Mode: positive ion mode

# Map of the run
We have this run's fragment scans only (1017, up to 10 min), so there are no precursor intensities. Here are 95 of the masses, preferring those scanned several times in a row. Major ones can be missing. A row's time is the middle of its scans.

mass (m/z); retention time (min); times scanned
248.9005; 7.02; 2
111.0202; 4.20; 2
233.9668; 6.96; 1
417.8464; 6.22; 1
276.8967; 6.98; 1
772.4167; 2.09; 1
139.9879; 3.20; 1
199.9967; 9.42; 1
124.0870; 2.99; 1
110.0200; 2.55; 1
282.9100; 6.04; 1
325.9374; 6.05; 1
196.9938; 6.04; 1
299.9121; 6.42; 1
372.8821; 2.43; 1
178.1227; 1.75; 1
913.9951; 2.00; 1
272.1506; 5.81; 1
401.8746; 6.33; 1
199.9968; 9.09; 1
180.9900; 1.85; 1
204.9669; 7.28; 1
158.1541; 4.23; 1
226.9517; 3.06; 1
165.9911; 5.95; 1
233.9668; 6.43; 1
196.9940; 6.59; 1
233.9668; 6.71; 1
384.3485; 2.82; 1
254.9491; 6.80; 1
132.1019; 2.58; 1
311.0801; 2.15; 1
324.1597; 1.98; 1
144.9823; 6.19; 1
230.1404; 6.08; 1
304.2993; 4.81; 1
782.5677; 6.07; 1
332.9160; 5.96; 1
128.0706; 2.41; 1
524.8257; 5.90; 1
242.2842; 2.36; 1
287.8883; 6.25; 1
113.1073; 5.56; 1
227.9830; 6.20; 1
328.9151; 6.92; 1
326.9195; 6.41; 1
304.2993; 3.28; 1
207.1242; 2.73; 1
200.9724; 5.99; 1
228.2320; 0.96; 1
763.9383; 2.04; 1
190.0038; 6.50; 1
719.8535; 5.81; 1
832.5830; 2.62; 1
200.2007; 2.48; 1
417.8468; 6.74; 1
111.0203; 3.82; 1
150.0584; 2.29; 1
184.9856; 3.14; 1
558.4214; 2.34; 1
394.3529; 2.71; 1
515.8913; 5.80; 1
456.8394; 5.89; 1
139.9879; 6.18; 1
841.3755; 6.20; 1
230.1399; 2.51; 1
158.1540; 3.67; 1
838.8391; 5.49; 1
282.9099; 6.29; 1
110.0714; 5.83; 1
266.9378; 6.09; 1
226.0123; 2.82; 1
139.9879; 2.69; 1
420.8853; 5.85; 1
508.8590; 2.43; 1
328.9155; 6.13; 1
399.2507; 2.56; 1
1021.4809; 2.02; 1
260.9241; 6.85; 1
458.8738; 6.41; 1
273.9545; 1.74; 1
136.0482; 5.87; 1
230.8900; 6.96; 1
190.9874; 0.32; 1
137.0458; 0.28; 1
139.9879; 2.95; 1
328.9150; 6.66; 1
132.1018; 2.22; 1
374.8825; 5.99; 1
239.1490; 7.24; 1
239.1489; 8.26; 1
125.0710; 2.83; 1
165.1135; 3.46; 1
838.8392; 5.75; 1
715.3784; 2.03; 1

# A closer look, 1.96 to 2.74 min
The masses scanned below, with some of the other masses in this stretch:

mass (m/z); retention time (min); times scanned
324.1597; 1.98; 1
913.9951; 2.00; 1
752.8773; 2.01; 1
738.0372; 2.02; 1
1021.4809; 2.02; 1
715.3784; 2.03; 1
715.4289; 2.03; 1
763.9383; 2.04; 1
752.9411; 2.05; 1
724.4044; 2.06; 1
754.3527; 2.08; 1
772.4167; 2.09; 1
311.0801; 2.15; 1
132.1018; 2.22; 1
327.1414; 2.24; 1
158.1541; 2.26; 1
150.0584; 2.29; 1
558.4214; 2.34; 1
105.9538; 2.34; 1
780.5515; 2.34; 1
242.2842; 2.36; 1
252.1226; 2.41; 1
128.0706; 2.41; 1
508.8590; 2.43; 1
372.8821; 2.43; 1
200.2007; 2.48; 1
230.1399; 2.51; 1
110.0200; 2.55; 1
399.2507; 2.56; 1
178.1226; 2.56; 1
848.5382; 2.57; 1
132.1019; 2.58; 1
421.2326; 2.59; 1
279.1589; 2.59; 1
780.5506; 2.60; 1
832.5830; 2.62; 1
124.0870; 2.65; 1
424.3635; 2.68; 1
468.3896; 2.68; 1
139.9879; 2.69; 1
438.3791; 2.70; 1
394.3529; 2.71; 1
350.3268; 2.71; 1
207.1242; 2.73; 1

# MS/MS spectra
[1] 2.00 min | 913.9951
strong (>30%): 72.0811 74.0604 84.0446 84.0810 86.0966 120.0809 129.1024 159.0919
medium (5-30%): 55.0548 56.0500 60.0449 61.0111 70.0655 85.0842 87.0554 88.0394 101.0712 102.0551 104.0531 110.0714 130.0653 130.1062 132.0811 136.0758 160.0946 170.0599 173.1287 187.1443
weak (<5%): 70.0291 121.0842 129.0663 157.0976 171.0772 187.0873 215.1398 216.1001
No annotation.

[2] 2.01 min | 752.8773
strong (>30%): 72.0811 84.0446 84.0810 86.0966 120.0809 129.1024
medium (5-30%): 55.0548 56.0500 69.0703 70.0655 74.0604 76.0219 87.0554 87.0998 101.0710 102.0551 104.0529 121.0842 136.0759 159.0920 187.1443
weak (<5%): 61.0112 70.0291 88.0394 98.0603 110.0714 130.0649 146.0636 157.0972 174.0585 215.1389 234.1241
No confident match or formula.

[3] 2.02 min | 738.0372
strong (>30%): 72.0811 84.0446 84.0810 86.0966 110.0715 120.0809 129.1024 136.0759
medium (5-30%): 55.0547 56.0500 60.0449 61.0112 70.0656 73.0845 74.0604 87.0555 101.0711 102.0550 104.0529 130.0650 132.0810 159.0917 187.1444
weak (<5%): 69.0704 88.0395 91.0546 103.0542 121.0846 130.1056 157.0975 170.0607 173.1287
Not annotated.

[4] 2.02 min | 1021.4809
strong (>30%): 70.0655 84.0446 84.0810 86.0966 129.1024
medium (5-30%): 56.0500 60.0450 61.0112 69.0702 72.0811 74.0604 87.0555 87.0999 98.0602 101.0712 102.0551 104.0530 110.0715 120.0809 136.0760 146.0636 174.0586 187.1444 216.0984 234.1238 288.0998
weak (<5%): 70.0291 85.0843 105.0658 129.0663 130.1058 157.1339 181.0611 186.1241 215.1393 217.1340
No confident match or formula.

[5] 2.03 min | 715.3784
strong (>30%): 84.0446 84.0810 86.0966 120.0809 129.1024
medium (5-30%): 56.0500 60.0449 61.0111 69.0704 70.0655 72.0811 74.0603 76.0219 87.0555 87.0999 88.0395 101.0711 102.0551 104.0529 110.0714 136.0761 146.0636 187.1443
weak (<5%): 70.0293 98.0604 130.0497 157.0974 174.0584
Best ion formula, uncertain: C34H51N8O9+. The call may need more than this one scan.
Peaks: 187.1443 C9H19N2O2+; 136.0761 C8H10NO+; 129.1024 C6H13N2O+; 120.0809 C8H10N+; 110.0714 C5H8N3+; 102.0551 C4H8NO2+; 101.0711 C4H9N2O+; 98.0604 C5H8NO+; 88.0395 C3H6NO2+; 87.0555 C3H7N2O+; 86.0966 C5H12N+; 84.0810 C5H10N+; 84.0446 C4H6NO+; 74.0603 C3H8NO+; 72.0811 C4H10N+; 70.0655 C4H8N+; 70.0293 C3H4NO+; 69.0704 C5H9+; 60.0449 C2H6NO+; 56.0500 C3H6N+

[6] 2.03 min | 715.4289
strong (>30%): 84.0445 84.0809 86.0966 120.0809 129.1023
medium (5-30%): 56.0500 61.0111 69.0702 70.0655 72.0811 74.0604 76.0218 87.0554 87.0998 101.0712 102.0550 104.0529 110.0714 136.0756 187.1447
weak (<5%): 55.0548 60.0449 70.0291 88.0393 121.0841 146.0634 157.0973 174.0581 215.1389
Unassigned.

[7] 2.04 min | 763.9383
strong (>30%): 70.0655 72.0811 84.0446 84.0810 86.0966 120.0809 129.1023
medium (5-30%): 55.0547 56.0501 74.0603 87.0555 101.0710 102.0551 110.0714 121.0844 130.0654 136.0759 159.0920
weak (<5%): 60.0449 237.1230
Unknown.

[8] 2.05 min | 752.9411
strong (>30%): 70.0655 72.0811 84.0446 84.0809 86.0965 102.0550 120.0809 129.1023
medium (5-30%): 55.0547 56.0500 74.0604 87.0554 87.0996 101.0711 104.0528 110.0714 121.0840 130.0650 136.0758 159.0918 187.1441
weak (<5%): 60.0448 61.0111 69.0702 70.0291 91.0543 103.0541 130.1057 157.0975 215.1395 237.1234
No annotation.

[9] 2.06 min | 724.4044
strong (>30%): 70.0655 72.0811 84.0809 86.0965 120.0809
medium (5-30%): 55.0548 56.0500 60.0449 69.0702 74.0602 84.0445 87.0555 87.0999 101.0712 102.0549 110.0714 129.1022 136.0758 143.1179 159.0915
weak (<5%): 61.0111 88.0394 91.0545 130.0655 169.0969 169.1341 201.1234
Not annotated.

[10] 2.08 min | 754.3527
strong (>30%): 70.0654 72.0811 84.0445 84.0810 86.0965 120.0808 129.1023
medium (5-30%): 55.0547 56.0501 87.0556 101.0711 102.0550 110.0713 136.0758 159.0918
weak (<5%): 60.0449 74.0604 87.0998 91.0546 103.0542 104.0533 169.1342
No confident match or formula.

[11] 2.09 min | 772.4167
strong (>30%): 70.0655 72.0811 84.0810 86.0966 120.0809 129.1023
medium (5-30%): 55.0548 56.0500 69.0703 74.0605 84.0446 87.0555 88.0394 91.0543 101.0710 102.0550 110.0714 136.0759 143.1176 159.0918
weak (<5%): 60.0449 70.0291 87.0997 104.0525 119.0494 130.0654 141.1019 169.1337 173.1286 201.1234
No confident match or formula.

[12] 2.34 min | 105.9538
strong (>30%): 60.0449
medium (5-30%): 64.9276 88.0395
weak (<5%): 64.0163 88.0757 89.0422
No confident match or formula.

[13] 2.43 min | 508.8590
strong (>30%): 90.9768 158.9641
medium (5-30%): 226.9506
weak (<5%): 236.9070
Likely inorganic or metal-containing ion.

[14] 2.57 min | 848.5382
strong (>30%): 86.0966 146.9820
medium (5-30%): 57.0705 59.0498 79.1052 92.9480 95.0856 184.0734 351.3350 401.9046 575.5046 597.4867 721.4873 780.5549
Unknown.

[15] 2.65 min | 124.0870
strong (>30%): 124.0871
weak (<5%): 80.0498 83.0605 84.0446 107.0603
Composition C6H10N3+; not identified further. Class: Diazines.
Peaks: 124.0871 C6H10N3+ (precursor); 107.0603 C6H7N2+ (NH3 lost); 83.0605 C4H7N2+ (C2H3N lost); 80.0498 C5H6N+ (CH4N2 lost)

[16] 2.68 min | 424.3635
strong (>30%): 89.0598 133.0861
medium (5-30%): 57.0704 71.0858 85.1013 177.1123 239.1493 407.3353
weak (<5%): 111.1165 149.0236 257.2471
Tentatively Laureth-5, CCCCCCCCCCCCOCCOCCOCCOCCOCCO or a related isomer (C22H46O6, [M+NH4]+).
Peaks: 407.3353 C22H47O6+ (NH3 lost); 239.1493 C10H23O6+; 85.1013 C6H13+; 71.0858 C5H11+; 57.0704 C4H9+

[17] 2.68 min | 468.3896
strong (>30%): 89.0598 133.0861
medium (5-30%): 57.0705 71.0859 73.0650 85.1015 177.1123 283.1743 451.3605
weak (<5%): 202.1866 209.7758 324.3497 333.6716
Tentatively Hexaethylene glycol monododecyl ether, CCCCCCCCCCCCOCCOCCOCCOCCOCCOCCO or a related isomer (C24H50O7, [M+NH4]+).
Peaks: 283.1743 C12H27O7+; 85.1015 C6H13+; 73.0650 C4H9O+; 71.0859 C5H11+; 57.0705 C4H9+
Ranked candidates for C24H50O7 [M+NH4]+: Hexaethylene glycol monododecyl ether, CCCCCCCCCCCCOCCOCCOCCOCCOCCOCCO: 0.34; other: 0.66

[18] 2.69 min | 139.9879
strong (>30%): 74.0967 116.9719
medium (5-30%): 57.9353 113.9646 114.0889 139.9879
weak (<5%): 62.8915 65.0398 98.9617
Likely inorganic or metal-containing ion. A better scan would help confirm this.

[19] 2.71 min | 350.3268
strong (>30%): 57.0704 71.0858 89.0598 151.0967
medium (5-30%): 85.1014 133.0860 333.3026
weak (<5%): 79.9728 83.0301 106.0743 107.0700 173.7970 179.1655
Tentatively 2-[2-(2-tridecoxyethoxy)ethoxy]ethanol, CCCCCCCCCCCCCOCCOCCOCCO or a related isomer (C19H40O4, [M+NH4]+).
Peaks: 151.0967 C6H15O4+; 107.0700 C4H11O3+; 85.1014 C6H13+; 71.0858 C5H11+; 57.0704 C4H9+
Ranked candidates for C19H40O4 [M+NH4]+: 2-[2-(2-tridecoxyethoxy)ethoxy]ethanol, CCCCCCCCCCCCCOCCOCCOCCO: 0.35; 2-[2-[2-(11-methyldodecoxy)ethoxy]ethoxy]ethanol, CC(C)CCCCCCCCCCOCCOCCOCCO: 0.07; other: 0.58

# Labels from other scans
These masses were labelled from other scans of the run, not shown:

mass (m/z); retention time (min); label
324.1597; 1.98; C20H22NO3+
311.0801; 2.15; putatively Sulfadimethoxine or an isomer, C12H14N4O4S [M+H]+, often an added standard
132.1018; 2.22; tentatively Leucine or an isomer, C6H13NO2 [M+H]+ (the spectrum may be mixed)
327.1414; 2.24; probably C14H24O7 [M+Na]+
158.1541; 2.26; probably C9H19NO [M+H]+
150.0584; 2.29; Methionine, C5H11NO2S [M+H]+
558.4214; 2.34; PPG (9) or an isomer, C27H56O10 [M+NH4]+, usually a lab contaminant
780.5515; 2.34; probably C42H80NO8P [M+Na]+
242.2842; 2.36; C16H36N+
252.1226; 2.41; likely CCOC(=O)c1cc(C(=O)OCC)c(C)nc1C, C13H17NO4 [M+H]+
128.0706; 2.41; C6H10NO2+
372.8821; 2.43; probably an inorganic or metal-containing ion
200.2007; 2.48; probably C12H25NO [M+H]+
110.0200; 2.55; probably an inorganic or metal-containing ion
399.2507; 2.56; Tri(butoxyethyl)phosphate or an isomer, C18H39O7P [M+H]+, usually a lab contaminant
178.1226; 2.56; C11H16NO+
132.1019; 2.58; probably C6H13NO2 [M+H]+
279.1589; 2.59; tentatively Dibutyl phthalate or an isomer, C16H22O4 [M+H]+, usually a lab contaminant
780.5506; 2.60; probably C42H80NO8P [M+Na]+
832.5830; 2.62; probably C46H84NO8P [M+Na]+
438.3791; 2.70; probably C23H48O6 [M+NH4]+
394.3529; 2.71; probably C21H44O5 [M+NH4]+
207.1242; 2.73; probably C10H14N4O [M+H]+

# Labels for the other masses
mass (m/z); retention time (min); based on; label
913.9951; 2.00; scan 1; no label
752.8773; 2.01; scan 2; no label
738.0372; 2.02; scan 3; no label
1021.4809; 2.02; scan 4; no label
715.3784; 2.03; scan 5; tentatively C34H51N8O9+
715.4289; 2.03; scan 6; no label
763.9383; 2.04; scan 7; no label
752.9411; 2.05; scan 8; no label
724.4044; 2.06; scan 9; no label
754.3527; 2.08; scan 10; no label
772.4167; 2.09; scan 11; no label
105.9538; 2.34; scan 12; no label
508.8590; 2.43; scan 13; probably an inorganic or metal-containing ion
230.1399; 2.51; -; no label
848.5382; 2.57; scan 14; no label
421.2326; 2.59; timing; probably [M+Na]+ of the molecule that gives 399.2507 (Tri(butoxyethyl)phosphate or an isomer), usually a lab contaminant
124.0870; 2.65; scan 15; C6H10N3+
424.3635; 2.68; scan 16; tentatively Laureth-5 or an isomer, C22H46O6 [M+NH4]+, usually a lab contaminant
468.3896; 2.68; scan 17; tentatively Hexaethylene glycol monododecyl ether or an isomer, C24H50O7 [M+NH4]+, usually a lab contaminant
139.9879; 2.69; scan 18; probably an inorganic or metal-containing ion
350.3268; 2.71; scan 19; tentatively 2-[2-(2-tridecoxyethoxy)ethoxy]ethanol or an isomer, C19H40O4 [M+NH4]+, usually a lab contaminant

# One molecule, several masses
- At 2.56 min, 2 masses probably come from one molecule, Tri(butoxyethyl)phosphate or an isomer (C18H39O7P), usually a lab contaminant: 399.2507 [M+H]+ and 421.2326 [M+Na]+.